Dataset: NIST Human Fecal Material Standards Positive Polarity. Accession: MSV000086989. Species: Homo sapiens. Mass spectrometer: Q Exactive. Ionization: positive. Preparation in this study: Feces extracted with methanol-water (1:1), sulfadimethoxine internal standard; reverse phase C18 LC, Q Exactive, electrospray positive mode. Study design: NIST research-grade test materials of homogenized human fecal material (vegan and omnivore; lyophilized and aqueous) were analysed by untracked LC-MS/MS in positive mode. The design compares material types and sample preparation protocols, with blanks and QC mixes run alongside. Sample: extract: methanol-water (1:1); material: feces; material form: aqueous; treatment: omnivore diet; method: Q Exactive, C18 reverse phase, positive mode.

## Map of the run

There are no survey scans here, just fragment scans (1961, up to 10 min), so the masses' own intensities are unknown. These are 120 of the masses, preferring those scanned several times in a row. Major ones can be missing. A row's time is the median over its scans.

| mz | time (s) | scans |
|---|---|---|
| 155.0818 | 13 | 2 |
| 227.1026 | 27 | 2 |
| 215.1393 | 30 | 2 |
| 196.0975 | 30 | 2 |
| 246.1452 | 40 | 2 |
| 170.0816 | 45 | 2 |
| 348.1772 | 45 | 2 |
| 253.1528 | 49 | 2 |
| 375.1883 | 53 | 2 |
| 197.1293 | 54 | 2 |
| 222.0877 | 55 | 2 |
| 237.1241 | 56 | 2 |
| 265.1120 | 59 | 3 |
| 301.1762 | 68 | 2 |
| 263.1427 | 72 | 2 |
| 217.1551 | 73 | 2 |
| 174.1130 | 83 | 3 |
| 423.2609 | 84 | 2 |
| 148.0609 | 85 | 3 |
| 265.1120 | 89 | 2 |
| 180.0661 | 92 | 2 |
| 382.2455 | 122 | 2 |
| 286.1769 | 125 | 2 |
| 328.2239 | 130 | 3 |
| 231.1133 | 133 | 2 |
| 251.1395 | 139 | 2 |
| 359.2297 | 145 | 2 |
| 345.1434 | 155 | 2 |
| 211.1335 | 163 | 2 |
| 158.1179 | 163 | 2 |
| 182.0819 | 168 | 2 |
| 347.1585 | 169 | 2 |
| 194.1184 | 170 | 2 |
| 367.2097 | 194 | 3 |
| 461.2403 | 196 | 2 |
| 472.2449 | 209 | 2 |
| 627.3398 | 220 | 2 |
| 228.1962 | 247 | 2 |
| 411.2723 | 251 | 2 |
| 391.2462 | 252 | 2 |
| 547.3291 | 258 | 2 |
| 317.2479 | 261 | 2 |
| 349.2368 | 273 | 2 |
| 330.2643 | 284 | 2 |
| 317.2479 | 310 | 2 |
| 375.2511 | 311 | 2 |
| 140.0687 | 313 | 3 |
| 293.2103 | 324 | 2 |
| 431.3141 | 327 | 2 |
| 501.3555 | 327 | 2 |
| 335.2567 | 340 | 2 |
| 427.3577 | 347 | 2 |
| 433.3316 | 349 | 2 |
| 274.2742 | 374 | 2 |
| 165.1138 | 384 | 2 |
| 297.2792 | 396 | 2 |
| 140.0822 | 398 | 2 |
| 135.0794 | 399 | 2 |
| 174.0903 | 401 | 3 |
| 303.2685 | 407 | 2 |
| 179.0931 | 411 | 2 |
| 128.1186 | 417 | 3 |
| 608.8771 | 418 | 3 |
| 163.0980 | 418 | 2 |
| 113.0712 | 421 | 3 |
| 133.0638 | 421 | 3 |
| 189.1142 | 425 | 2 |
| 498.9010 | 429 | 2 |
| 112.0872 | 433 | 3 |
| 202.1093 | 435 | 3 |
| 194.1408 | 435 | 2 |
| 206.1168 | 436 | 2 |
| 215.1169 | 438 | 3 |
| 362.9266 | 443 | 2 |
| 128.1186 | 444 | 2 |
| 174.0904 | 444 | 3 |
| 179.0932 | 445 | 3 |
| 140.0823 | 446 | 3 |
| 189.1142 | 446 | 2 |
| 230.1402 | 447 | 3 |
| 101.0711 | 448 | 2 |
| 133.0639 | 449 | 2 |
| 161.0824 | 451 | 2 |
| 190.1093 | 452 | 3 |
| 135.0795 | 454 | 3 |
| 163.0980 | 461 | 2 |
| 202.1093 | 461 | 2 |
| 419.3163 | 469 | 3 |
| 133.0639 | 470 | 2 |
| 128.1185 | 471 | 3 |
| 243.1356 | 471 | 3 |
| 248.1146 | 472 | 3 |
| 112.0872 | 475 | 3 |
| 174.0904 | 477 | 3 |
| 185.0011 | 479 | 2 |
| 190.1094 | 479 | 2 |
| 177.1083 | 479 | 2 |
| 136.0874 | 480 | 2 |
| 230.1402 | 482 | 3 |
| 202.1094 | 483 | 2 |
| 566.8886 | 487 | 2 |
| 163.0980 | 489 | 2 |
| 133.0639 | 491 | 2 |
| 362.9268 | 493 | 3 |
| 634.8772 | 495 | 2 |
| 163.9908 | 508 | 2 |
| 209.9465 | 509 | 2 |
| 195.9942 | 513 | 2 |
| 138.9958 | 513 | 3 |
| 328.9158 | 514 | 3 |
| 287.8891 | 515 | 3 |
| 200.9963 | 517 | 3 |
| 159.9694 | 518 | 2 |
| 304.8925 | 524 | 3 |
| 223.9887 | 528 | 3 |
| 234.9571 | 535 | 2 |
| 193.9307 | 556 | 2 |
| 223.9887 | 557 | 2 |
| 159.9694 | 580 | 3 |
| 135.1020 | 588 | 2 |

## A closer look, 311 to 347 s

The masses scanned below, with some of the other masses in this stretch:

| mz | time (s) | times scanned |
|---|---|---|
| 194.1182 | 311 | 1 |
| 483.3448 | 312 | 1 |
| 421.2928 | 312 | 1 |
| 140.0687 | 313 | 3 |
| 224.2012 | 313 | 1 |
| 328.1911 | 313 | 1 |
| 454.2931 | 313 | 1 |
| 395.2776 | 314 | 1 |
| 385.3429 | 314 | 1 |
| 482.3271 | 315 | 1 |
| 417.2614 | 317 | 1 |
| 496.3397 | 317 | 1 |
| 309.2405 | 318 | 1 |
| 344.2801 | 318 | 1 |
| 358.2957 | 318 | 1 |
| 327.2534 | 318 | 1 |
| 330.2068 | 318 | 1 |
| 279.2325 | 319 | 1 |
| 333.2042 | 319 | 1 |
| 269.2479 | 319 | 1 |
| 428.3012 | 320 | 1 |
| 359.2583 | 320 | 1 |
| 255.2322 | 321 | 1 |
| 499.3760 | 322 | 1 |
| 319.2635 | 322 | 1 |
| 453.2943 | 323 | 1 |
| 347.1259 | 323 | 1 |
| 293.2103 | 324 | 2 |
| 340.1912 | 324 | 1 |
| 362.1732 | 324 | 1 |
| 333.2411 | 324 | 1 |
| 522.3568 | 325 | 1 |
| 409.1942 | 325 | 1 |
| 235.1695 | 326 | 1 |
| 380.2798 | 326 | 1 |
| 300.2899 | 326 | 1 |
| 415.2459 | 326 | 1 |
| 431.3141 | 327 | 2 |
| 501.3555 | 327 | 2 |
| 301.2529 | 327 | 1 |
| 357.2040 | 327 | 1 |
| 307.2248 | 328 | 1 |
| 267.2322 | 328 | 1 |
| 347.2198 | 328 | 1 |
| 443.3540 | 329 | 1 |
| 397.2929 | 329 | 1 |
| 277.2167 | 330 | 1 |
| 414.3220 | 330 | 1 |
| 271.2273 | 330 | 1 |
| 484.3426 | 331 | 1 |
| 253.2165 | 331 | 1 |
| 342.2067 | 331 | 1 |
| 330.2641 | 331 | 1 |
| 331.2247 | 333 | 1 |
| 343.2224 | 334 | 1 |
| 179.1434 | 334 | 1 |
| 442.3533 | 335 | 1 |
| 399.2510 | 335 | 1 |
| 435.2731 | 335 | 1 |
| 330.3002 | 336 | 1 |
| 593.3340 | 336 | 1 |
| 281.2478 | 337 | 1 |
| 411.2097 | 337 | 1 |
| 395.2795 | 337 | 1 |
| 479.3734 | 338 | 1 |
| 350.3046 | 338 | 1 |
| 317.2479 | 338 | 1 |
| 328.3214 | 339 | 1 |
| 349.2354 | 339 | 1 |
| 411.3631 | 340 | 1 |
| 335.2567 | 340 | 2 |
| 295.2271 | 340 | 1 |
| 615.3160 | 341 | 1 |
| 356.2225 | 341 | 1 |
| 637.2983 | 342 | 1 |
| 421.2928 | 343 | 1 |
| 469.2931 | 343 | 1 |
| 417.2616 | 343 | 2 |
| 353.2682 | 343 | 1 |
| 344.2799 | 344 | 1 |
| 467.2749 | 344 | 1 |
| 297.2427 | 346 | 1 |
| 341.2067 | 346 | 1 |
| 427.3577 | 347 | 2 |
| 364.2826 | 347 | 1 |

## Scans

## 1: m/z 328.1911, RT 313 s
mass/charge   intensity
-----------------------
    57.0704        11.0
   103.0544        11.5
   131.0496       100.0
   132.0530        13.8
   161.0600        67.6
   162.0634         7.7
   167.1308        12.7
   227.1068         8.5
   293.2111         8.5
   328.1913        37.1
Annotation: Composition C20H26NO3+; not identified further. Confidence 1.00. Class: Benzodioxoles.
Peak formulas, by exact mass: 57.0704: C4H9+; 103.0544: C8H7+; 131.0496: C9H7O+; 161.0600: C10H9O2+; 227.1068: C15H15O2+; 328.1913: C20H26NO3+ (precursor)

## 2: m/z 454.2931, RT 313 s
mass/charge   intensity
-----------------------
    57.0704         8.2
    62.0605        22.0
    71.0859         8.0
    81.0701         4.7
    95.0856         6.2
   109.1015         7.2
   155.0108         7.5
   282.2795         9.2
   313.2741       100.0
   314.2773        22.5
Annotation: Level 3: LPE 16:0 | C21H44NO7P | [M+H]+.
Peak formulas, by exact mass: 57.0704: C4H9+; 62.0605: C2H8NO+; 71.0859: C5H11+; 81.0701: C6H9+; 95.0856: C7H11+; 109.1015: C8H13+; 155.0108: C3H8O5P+; 282.2795: C18H36NO+; 313.2741: C19H37O3+

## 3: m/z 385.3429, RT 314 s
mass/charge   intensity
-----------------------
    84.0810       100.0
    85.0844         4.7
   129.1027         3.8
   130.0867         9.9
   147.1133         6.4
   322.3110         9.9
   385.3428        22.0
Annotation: Ion C22H45N2O3+, likely [M+H]+ of C22H44N2O3; structure open. Confidence 0.97. Class: Carboxylic acids and derivatives.
Candidates for C22H44N2O3 [M+H]+, with the chance of each: 2-amino-6-(hexadecanoylamino)hexanoic acid, CCCCCCCCCCCCCCCC(=O)NCCCCC(N)C(=O)O 18%; Lys-C16:0, CCCCCCCCCCCCCCCC(=O)NC(CCCCN)C(=O)O 12%; not listed 70%
Peak formulas, by exact mass: 84.0810: C5H10N+; 130.0867: C6H12NO2+; 147.1133: C6H15N2O2+; 322.3110: C21H40NO+; 385.3428: C22H45N2O3+ (precursor)

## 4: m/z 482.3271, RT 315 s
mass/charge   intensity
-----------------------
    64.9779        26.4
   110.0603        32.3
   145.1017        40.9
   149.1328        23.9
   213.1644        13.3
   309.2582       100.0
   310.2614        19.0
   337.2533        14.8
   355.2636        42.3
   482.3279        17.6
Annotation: Ion C30H44NO4+, likely [M+H]+ of C30H43NO4; structure open. Confidence 0.75. Class: Steroids and steroid derivatives.
Candidates for C30H43NO4 [M+H]+, with the chance of each: CC(CCC(=O)Nc1ccccc1O)C1CCC2C3CCC4CC(O)CCC4(C)C3CC(=O)C12C (in silico) 7%; CC(CCC(=O)Nc1ccc(O)cc1)C1CCC2C3CCC4CC(O)CCC4(C)C3CC(=O)C12C (in silico) 6%; not listed 87%
Peak formulas, by exact mass: 110.0603: C6H8NO+; 145.1017: C11H13+; 149.1328: C11H17+; 213.1644: C16H21+; 309.2582: C23H33+; 337.2533: C24H33O+; 355.2636: C24H35O2+; 482.3279: C30H44NO4+ (precursor)

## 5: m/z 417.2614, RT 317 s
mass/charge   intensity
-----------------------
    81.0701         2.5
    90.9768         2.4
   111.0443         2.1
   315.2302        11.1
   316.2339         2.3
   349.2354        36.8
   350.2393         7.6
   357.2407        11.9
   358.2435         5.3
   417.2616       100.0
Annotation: Ion C23H38NaO5+, likely [M+Na]+ of C23H38O5; structure open. Confidence 0.91.
Peak formulas, by exact mass: 81.0701: C6H9+; 111.0443: C6H7O2+; 315.2302: C19H32NaO2+; 349.2354: C19H34NaO4+; 357.2407: C21H34NaO3+; 417.2616: C23H38NaO5+ (precursor)

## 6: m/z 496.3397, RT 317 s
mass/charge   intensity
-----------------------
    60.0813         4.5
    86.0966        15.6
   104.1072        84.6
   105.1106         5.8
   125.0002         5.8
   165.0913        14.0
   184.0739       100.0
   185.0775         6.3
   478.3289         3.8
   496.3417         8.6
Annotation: Fragments are those of a lysophosphatidylcholine. Mass fits LPC 16:0, C24H50NO7P, as [M+H]+.
Peak formulas, by exact mass: 60.0813: C3H10N+; 86.0966: C5H12N+; 104.1072: C5H14NO+; 125.0002: C2H6O4P+; 165.0913: C10H13O2+; 184.0739: C5H15NO4P+; 496.3417: C24H51NO7P+ (precursor)

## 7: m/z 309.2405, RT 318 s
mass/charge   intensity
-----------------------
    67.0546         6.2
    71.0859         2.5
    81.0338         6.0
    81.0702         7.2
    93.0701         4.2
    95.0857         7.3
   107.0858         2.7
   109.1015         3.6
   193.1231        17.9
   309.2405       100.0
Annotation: Ion formula probably C17H34NaO3+. Confidence 0.66.
Peak formulas, by exact mass: 67.0546: C5H7+; 71.0859: C5H11+; 81.0338: C5H5O+; 81.0702: C6H9+; 93.0701: C7H9+; 95.0857: C7H11+; 107.0858: C8H11+; 109.1015: C8H13+; 309.2405: C17H34NaO3+ (precursor)

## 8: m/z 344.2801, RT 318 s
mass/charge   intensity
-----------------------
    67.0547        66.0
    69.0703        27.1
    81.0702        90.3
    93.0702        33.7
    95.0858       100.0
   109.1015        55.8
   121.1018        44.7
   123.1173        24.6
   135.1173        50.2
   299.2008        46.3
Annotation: Ion C19H38NO4+, likely [M+NH4]+ of C19H34O4; structure open. Confidence 0.97.
Peak formulas, by exact mass: 67.0547: C5H7+; 69.0703: C5H9+; 81.0702: C6H9+; 93.0702: C7H9+; 95.0858: C7H11+; 109.1015: C8H13+; 121.1018: C9H13+; 123.1173: C9H15+; 135.1173: C10H15+

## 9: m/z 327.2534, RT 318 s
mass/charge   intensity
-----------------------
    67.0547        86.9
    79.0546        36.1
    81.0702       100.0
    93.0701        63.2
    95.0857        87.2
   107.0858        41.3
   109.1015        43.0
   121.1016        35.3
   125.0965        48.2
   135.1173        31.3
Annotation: Comes out with scan 8, and the two masses fit one molecule, C19H34O4, as [M+NH4]+ there and [M+H]+ here. That would make the ion C19H35O4+.
Peak formulas, by exact mass: 67.0547: C5H7+; 79.0546: C6H7+; 81.0702: C6H9+; 93.0701: C7H9+; 95.0857: C7H11+; 107.0858: C8H11+; 109.1015: C8H13+; 121.1016: C9H13+; 125.0965: C8H13O+; 135.1173: C10H15+

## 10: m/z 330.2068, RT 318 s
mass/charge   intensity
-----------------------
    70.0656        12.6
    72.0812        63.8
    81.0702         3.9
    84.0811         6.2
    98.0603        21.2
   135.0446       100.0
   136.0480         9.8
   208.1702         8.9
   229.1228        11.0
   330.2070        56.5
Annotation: Tentatively Piperamide-C9:1, O=C(CCCCCCC=Cc1ccc2c(c1)OCO2)N1CCCC1 (C20H27NO3, [M+H]+). Confidence 0.66. Class: Benzodioxoles.
Candidates for C20H27NO3 [M+H]+, with the chance of each: Piperamide-C9:1, O=C(CCCCCCC=Cc1ccc2c(c1)OCO2)N1CCCC1 66%; not listed 34%
Peak formulas, by exact mass: 70.0656: C4H8N+; 72.0812: C4H10N+; 84.0811: C5H10N+; 98.0603: C5H8NO+; 135.0446: C8H7O2+; 208.1702: C13H22NO+; 229.1228: C15H17O2+; 330.2070: C20H28NO3+ (precursor)

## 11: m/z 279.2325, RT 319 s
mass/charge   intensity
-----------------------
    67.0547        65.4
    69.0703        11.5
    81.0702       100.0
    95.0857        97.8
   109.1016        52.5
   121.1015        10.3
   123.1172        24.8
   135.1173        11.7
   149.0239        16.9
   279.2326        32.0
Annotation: Composition C18H31O2+; not identified further. Confidence 1.00. Class: Fatty Acyls.
Peak formulas, by exact mass: 67.0547: C5H7+; 69.0703: C5H9+; 81.0702: C6H9+; 95.0857: C7H11+; 109.1016: C8H13+; 121.1015: C9H13+; 123.1172: C9H15+; 135.1173: C10H15+; 279.2326: C18H31O2+ (precursor)

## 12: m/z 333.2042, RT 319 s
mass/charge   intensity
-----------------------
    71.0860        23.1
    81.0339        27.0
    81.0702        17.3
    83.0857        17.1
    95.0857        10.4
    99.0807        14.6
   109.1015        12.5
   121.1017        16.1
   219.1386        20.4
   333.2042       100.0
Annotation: Tentative formulas, best first: C18H30NaO4+, score 0.26. Fragments with one fitting formula: 121.1017 C9H13+, 109.1015 C8H13+, 99.0807 C6H11O+, 95.0857 C7H11+, 83.0857 C6H11+, 81.0702 C6H9+, 81.0339 C5H5O+, 71.0860 C5H11+.

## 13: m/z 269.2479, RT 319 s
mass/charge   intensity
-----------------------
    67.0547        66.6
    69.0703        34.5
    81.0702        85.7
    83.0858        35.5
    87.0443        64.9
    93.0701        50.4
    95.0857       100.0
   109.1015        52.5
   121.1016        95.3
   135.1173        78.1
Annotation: Composition C17H33O2+; not identified further. Confidence 1.00.
Peak formulas, by exact mass: 67.0547: C5H7+; 69.0703: C5H9+; 81.0702: C6H9+; 83.0858: C6H11+; 87.0443: C4H7O2+; 93.0701: C7H9+; 95.0857: C7H11+; 109.1015: C8H13+; 121.1016: C9H13+; 135.1173: C10H15+

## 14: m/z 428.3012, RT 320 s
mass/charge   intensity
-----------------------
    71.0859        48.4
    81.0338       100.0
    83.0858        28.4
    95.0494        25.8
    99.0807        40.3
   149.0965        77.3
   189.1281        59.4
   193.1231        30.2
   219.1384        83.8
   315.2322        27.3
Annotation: Composition C23H42NO6+; not identified further. Confidence 0.99.
Peak formulas, by exact mass: 71.0859: C5H11+; 81.0338: C5H5O+; 83.0858: C6H11+; 95.0494: C6H7O+; 99.0807: C6H11O+; 149.0965: C10H13O+; 189.1281: C13H17O+; 193.1231: C12H17O2+; 219.1384: C14H19O2+; 315.2322: C21H31O2+

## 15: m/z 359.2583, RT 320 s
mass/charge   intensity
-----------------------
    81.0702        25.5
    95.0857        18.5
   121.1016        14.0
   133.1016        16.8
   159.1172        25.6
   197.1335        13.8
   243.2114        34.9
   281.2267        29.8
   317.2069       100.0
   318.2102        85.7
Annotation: Composition C23H35O3+; not identified further. Confidence 0.91.
Candidates for C23H34O3 [M+H]+, with the chance of each: Pregnenolone acetate, CC(=O)OC1CCC2(C)C(=CCC3C2CCC2(C)C(C(C)=O)CCC32)C1 15%; CC(=O)OC1CCC2(C)C(CCC3C2CCC24CCC(=O)C2CCC34)C1 14%; C#CC1(O)CCC2(C)C(CCC3C2CCC2(C)C(OC(C)=O)CCC32)C1 3%; not listed 68%
Peak formulas, by exact mass: 81.0702: C6H9+; 95.0857: C7H11+; 121.1016: C9H13+; 133.1016: C10H13+; 159.1172: C12H15+; 197.1335: C15H17+; 243.2114: C18H27+; 281.2267: C21H29+

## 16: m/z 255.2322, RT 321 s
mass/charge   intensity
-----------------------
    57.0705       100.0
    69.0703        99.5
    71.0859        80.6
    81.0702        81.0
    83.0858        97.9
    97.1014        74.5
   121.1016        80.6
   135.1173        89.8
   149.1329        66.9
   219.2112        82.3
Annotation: Composition C16H31O2+; not identified further. Confidence 1.00. Class: Fatty Acyls.
Peak formulas, by exact mass: 57.0705: C4H9+; 69.0703: C5H9+; 71.0859: C5H11+; 81.0702: C6H9+; 83.0858: C6H11+; 97.1014: C7H13+; 121.1016: C9H13+; 135.1173: C10H15+; 219.2112: C16H27+

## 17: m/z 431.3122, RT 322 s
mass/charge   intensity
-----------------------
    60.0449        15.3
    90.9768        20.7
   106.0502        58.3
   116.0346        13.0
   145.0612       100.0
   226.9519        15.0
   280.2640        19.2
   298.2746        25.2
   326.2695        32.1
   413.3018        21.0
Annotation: Ion C22H43N2O6+, likely [M+H]+ of C22H42N2O6; structure open. Confidence 0.99. Class: Carboxylic acids and derivatives.
Peak formulas, by exact mass: 60.0449: C2H6NO+; 106.0502: C3H8NO3+; 116.0346: C4H6NO3+; 145.0612: C5H9N2O3+; 280.2640: C18H34NO+; 298.2746: C18H36NO2+; 326.2695: C19H36NO3+; 413.3018: C22H41N2O5+

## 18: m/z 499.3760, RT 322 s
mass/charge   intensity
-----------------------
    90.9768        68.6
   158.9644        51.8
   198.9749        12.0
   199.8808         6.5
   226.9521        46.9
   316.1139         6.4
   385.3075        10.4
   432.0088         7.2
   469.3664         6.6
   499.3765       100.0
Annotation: No confident match or formula.

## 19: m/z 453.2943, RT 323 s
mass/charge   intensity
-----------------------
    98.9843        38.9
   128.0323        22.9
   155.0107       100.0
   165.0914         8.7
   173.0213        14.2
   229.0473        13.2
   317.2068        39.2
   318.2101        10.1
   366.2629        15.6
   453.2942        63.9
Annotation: Elutes with scan 17, and together they fit one molecule, C22H42N2O6, as [M+H]+ there and [M+Na]+ here. That would make the ion C22H42N2NaO6+.
Candidates for C22H42N2O6 [M+Na]+, with the chance of each: N-3-hydroxy-13-methyl-hexadecanoyl glycyl-serine, CC(C)CCCCCCCCCCCC(O)CC(=O)NCC(=O)NC(CO)C(=O)O 4%; CCCCCCCCCCCCCCCC(=O)NC(CO)C(=O)NC(CO)C(=O)O (in silico) 3%; CCCC(C)CCCCCCCCCC(O)CC(=O)NCC(=O)NC(CO)C(=O)O 3%; not listed 90%
Peak formulas, by exact mass: 128.0323: C3H7NNaO3+; 165.0914: C10H13O2+; 366.2629: C19H37NNaO4+; 453.2942: C22H42N2NaO6+ (precursor)

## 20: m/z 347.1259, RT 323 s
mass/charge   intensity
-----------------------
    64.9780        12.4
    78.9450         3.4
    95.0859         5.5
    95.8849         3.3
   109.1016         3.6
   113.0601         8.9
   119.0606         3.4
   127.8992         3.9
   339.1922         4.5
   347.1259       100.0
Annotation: Composition C20H20NaO4+; not identified further. Another ion of the same compound would help confirm this.

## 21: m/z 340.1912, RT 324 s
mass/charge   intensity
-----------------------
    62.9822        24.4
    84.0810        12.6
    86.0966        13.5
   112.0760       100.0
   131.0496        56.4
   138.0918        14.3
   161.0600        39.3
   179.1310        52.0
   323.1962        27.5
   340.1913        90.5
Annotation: Composition C21H26NO3+; not identified further. Confidence 0.99. Class: Benzodioxoles.
Peak formulas, by exact mass: 84.0810: C5H10N+; 86.0966: C5H12N+; 112.0760: C6H10NO+; 131.0496: C9H7O+; 138.0918: C8H12NO+; 161.0600: C10H9O2+; 179.1310: C11H17NO+•; 340.1913: C21H26NO3+ (precursor)

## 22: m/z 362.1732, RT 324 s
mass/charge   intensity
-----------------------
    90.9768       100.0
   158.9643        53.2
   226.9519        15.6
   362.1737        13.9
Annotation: Composition C21H25NNaO3+; not identified further. Another ion of the same compound would help confirm this. Some main peaks are unassigned, so the spectrum may be mixed.

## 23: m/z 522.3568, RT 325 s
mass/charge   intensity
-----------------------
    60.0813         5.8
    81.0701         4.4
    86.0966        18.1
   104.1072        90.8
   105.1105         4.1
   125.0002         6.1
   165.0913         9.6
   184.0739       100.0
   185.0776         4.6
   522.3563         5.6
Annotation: Level 3: LPC 18:1 | C26H52NO7P | [M+H]+.
Peak formulas, by exact mass: 60.0813: C3H10N+; 81.0701: C6H9+; 86.0966: C5H12N+; 104.1072: C5H14NO+; 125.0002: C2H6O4P+; 165.0913: C10H13O2+; 184.0739: C5H15NO4P+; 522.3563: C26H53NO7P+ (precursor)

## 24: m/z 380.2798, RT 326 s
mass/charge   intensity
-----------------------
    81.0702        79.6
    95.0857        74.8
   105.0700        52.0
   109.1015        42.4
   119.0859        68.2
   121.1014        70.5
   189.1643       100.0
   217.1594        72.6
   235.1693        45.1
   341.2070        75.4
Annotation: Composition C22H38NO4+; not identified further. Confidence 1.00.
Peak formulas, by exact mass: 81.0702: C6H9+; 95.0857: C7H11+; 105.0700: C8H9+; 109.1015: C8H13+; 119.0859: C9H11+; 121.1014: C9H13+; 189.1643: C14H21+; 217.1594: C15H21O+; 235.1693: C15H23O2+

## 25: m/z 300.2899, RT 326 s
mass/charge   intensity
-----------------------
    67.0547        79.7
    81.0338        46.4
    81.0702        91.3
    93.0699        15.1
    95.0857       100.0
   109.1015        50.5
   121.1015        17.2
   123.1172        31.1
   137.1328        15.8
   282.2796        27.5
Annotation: Ion C18H38NO2+, likely [M+H]+ of C18H37NO2; structure open. Confidence 0.70.
Candidates for C18H37NO2 [M+H]+, with the chance of each: 1-aminooctadec-9-ene-1,12-diol, CCCCCCC(O)CC=CCCCCCCCC(N)O 6%; 2-amino-3-hydroxyoctadecanal, CCCCCCCCCCCCCCCC(O)C(N)C=O 5%; not listed 89%
Peak formulas, by exact mass: 67.0547: C5H7+; 81.0338: C5H5O+; 81.0702: C6H9+; 93.0699: C7H9+; 95.0857: C7H11+; 109.1015: C8H13+; 121.1015: C9H13+; 123.1172: C9H15+; 137.1328: C10H17+; 282.2796: C18H36NO+

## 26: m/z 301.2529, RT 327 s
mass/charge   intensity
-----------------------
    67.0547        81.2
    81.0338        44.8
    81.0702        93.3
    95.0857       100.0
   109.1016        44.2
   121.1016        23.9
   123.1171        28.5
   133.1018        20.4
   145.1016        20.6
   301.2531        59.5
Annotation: Composition C21H33O+; not identified further. Confidence 0.99.
Peak formulas, by exact mass: 67.0547: C5H7+; 81.0338: C5H5O+; 81.0702: C6H9+; 95.0857: C7H11+; 109.1016: C8H13+; 121.1016: C9H13+; 123.1171: C9H15+; 133.1018: C10H13+; 145.1016: C11H13+; 301.2531: C21H33O+ (precursor)

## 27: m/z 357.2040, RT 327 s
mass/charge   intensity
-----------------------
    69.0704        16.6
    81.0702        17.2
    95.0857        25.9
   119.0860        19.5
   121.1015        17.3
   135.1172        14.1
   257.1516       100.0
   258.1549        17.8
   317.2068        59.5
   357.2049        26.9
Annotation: Ion C20H30NaO4+, likely [M+Na]+ of C20H30O4; structure open. Confidence 0.94.
Candidates for C20H30O4 [M+Na]+, with the chance of each: CC=C(C)C(=O)OC1C=C(C(=O)O)CCC=C(C)CCCC1(C)C 23%; Lapidine, CC=C(C)C(=O)OC1CC(C)=CC(=O)C2(C)CCC(O)(C(C)C)C12 8%; not listed 69%
Peak formulas, by exact mass: 69.0704: C5H9+; 81.0702: C6H9+; 95.0857: C7H11+; 119.0860: C9H11+; 121.1015: C9H13+; 135.1172: C10H15+; 257.1516: C15H22NaO2+; 357.2049: C20H30NaO4+ (precursor)

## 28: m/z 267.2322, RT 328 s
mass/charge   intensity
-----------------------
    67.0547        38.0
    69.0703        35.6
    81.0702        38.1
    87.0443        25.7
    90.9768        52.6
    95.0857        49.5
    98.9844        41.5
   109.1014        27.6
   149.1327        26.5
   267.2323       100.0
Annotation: Composition C17H31O2+; not identified further. Confidence 1.00.
Peak formulas, by exact mass: 67.0547: C5H7+; 69.0703: C5H9+; 81.0702: C6H9+; 87.0443: C4H7O2+; 95.0857: C7H11+; 109.1014: C8H13+; 149.1327: C11H17+; 267.2323: C17H31O2+ (precursor)

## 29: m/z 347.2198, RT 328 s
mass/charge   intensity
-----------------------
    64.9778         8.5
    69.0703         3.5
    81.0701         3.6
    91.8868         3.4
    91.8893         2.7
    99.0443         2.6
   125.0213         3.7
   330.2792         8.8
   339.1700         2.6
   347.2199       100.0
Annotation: Ion formula probably C19H32NaO4+. Another ion of the same compound would help confirm this.

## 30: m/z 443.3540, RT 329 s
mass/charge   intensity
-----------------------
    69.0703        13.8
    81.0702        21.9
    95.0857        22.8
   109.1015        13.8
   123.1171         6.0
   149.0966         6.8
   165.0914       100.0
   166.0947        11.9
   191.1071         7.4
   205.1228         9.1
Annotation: Composition C29H47O3+; not identified further. Confidence 1.00. Class: Prenol lipids.
Candidates, with the chance of each: 13'-carboxy-alpha-tocopherol, Cc1c(C)c2c(c(C)c1O)CCC(C)(CCCC(C)CCCC(C)CCCC(C)C(=O)O)O2 as [M+H-H2O]+ 9%; CC(C=O)=CCCC(C)CCCC(C)CCCC1(C)CCc2c(C)c(O)c(C)c(C)c2O1 as [M+H]+ (in silico) 3%; not listed 88%
Peak formulas, by exact mass: 69.0703: C5H9+; 81.0702: C6H9+; 95.0857: C7H11+; 109.1015: C8H13+; 123.1171: C9H15+; 149.0966: C10H13O+; 165.0914: C10H13O2+; 191.1071: C12H15O2+; 205.1228: C13H17O2+

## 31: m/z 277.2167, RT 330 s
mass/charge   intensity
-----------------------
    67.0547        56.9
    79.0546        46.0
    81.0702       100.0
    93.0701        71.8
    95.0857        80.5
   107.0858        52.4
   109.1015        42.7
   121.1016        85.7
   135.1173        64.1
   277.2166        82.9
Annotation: Composition C18H29O2+; not identified further. Confidence 1.00.
Peak formulas, by exact mass: 67.0547: C5H7+; 79.0546: C6H7+; 81.0702: C6H9+; 93.0701: C7H9+; 95.0857: C7H11+; 107.0858: C8H11+; 109.1015: C8H13+; 121.1016: C9H13+; 135.1173: C10H15+; 277.2166: C18H29O2+ (precursor)

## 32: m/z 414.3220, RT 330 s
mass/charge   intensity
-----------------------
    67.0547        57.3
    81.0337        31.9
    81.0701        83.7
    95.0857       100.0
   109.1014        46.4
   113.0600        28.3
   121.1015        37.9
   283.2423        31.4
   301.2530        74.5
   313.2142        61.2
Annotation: Ion C23H44NO5+, likely [M+NH4]+ of C23H40O5; structure open. Confidence 0.97.
Peak formulas, by exact mass: 67.0547: C5H7+; 81.0337: C5H5O+; 81.0701: C6H9+; 95.0857: C7H11+; 109.1014: C8H13+; 113.0600: C6H9O2+; 121.1015: C9H13+; 283.2423: C21H31+; 301.2530: C21H33O+

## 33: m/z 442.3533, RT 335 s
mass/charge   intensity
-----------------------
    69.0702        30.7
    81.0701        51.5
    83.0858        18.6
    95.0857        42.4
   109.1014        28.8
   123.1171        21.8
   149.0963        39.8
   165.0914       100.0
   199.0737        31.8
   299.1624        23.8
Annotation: Tentative formulas, best first: C25H48NO5+, score 0.67. Under C25H48NO5+: fragment formulas: 165.0914 C10H13O2+, 149.0963 C10H13O+, 123.1171 C9H15+, 109.1014 C8H13+, 95.0857 C7H11+, 83.0858 C6H11+, 81.0701 C6H9+, 69.0702 C5H9+.

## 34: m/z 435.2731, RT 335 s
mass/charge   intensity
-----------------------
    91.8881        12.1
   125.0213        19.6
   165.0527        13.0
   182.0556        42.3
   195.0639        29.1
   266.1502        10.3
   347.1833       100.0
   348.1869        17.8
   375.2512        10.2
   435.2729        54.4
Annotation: Ion formula probably C23H40NaO6+. Another ion of the same compound would help confirm this. Confidence 0.83.
Peak formulas, by exact mass: 125.0213: C4H6NaO3+; 165.0527: C7H10NaO3+; 195.0639: C8H12NaO4+; 347.1833: C18H28NaO5+; 375.2512: C21H36NaO4+; 435.2729: C23H40NaO6+ (precursor)

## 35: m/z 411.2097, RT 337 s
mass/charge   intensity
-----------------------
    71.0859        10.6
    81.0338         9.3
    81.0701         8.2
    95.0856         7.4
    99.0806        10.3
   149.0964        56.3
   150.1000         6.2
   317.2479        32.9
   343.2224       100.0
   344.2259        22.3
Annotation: Fragments with one fitting formula: 149.0964 C10H13O+, 99.0806 C6H11O+, 95.0856 C7H11+, 81.0701 C6H9+, 81.0338 C5H5O+, 71.0859 C5H11+.

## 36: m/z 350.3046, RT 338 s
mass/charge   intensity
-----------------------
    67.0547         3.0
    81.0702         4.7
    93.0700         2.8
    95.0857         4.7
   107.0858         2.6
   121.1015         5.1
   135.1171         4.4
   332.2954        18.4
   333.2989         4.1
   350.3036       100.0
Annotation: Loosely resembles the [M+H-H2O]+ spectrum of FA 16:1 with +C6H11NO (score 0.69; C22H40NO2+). Tentative formulas, best first: C22H40NO2+, score 0.89. If right, neutral C22H39NO2, [M+H]+. Under C22H40NO2+: assigned product ions: 332.2954 C22H38NO+, 135.1171 C10H15+, 121.1015 C9H13+, 107.0858 C8H11+, 95.0857 C7H11+, 93.0700 C7H9+, 81.0702 C6H9+, 67.0547 C5H7+. Losses from the precursor: H2O to 332.2954.

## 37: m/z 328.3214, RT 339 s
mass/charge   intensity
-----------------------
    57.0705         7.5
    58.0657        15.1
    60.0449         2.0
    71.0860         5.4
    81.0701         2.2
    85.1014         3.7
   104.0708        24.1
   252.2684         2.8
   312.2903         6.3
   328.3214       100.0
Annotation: [M+H]+ of C20H41NO2; probably carboxymethyl-hexadecyl-dimethylazanium, CCCCCCCCCCCCCCCC[N+](C)(C)CC(=O)[O-] or a near isomer. Confidence 0.78. Class: Carboxylic acids and derivatives.
Peak formulas, by exact mass: 57.0705: C4H9+; 58.0657: C3H8N+; 60.0449: C2H6NO+; 71.0860: C5H11+; 81.0701: C6H9+; 85.1014: C6H13+; 104.0708: C4H10NO2+; 252.2684: C17H34N+; 312.2903: C19H38NO2+; 328.3214: C20H42NO2+ (precursor)

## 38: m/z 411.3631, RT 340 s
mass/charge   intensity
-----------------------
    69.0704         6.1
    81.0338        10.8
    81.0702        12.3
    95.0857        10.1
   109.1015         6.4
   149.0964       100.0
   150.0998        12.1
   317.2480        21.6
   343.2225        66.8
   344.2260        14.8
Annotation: Ion formula probably C29H47O+. Another ion of the same compound would help confirm this. Confidence 0.59.
Peak formulas, by exact mass: 69.0704: C5H9+; 81.0338: C5H5O+; 81.0702: C6H9+; 95.0857: C7H11+; 109.1015: C8H13+; 149.0964: C10H13O+

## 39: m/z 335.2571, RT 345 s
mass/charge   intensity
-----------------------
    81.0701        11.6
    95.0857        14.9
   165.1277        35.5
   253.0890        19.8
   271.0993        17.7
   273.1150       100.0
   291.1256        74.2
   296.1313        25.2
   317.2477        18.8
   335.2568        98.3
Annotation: Losses from the precursor: H2O to 317.2477. Fragments with one fitting formula: 165.1277 C11H17O+, 95.0857 C7H11+, 81.0701 C6H9+.

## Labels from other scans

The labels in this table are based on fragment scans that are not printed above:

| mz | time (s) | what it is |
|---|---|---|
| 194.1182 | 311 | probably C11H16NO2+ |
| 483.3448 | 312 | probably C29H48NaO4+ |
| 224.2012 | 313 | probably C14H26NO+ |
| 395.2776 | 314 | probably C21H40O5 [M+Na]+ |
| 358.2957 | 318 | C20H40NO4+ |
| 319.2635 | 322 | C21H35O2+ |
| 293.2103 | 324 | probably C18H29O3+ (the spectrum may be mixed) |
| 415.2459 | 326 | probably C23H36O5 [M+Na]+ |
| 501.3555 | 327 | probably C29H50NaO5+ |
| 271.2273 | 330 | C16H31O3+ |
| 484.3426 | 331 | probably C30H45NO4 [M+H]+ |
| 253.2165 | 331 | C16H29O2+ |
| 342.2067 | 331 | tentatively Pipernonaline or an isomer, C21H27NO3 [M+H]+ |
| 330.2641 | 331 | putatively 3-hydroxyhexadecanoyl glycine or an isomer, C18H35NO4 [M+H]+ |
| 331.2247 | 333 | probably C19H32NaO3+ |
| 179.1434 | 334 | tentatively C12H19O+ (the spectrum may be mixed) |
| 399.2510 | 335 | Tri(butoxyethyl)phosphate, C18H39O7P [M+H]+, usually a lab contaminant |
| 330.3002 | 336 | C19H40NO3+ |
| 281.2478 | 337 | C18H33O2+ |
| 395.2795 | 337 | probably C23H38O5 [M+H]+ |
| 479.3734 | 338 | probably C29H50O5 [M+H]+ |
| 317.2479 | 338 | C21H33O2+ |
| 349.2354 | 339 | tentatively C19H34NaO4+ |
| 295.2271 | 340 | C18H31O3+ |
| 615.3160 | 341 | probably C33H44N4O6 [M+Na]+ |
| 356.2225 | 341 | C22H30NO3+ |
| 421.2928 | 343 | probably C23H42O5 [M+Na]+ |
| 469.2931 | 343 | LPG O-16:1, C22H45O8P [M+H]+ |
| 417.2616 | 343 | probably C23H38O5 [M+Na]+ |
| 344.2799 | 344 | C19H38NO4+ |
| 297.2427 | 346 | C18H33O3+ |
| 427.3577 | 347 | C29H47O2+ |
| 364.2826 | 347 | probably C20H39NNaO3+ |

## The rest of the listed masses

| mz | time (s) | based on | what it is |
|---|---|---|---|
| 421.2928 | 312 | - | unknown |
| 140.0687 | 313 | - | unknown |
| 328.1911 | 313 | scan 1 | C20H26NO3+ |
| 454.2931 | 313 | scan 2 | LPE 16:0, C21H44NO7P [M+H]+ |
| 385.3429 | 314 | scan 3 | probably C22H44N2O3 [M+H]+ |
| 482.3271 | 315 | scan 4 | probably C30H43NO4 [M+H]+ |
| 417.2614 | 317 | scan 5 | probably C23H38O5 [M+Na]+ |
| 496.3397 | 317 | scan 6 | LPC 16:0, C24H50NO7P [M+H]+ |
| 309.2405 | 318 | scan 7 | tentatively C17H34NaO3+ |
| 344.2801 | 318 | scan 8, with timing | probably [M+NH4]+ of the molecule that gives 327.2534 (C19H34O4) |
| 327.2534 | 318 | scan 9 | probably C19H34O4 [M+H]+ |
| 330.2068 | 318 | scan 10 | tentatively Piperamide-C9:1, C20H27NO3 [M+H]+ |
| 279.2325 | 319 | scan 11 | C18H31O2+ |
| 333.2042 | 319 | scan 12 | unknown |
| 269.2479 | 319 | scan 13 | C17H33O2+ |
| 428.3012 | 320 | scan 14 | C23H42NO6+ |
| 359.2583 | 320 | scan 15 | C23H35O3+ |
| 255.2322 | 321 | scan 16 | C16H31O2+ |
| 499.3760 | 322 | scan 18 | unknown |
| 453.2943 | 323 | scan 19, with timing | probably [M+Na]+ of the molecule that gives 431.3141 (C22H42N2O6) |
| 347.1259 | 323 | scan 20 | probably C20H20NaO4+ |
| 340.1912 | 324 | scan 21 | C21H26NO3+ |
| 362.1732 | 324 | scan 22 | probably C21H25NNaO3+ (the spectrum may be mixed) |
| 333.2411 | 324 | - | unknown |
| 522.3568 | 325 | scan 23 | LPC 18:1, C26H52NO7P [M+H]+ |
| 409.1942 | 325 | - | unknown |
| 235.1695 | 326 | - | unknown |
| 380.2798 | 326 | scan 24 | C22H38NO4+ |
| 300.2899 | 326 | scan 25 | probably C18H37NO2 [M+H]+ |
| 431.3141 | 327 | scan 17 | probably C22H42N2O6 [M+H]+ |
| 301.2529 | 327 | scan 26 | C21H33O+ |
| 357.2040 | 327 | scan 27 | probably C20H30O4 [M+Na]+ |
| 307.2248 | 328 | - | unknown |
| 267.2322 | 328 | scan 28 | C17H31O2+ |
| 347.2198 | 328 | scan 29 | tentatively C19H32NaO4+ |
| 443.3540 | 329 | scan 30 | C29H47O3+ |
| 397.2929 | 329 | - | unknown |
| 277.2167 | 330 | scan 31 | C18H29O2+ |
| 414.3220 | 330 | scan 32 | probably C23H40O5 [M+NH4]+ |
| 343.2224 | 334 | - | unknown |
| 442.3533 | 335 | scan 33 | unknown |
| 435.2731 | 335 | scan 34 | tentatively C23H40NaO6+ |
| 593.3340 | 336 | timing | probably [M+H]+ of the molecule that gives 615.3160 (C33H44N4O6) |
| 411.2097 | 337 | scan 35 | unknown |
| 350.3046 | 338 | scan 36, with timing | probably [M+Na]+ of the molecule that gives 328.3214 (likely carboxymethyl-hexadecyl-dimethylazanium or an isomer), usually a lab contaminant |
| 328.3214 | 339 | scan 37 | likely carboxymethyl-hexadecyl-dimethylazanium or an isomer, C20H41NO2 [M+H]+, usually a lab contaminant |
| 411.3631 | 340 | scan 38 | tentatively C29H47O+ |
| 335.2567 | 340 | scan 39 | unknown |
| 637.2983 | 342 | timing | probably [M+2Na-H]+ of the molecule that gives 615.3160 (C33H44N4O6) |
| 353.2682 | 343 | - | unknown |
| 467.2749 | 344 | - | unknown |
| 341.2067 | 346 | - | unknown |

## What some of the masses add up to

- At 318 s, 2 masses probably come from one molecule, C19H34O4: 327.2534 [M+H]+ and 344.2801 [M+NH4]+.
- At 327 s, 2 masses probably come from one molecule, C22H42N2O6: 431.3141 [M+H]+ and 453.2943 [M+Na]+.
- At 339 s, 2 masses probably come from one molecule, likely carboxymethyl-hexadecyl-dimethylazanium or an isomer (C20H41NO2), usually a lab contaminant: 328.3214 [M+H]+ and 350.3046 [M+Na]+.
- At 341 s, 3 masses probably come from one molecule, C33H44N4O6: 615.3160 [M+Na]+, 593.3340 [M+H]+ and 637.2983 [M+2Na-H]+.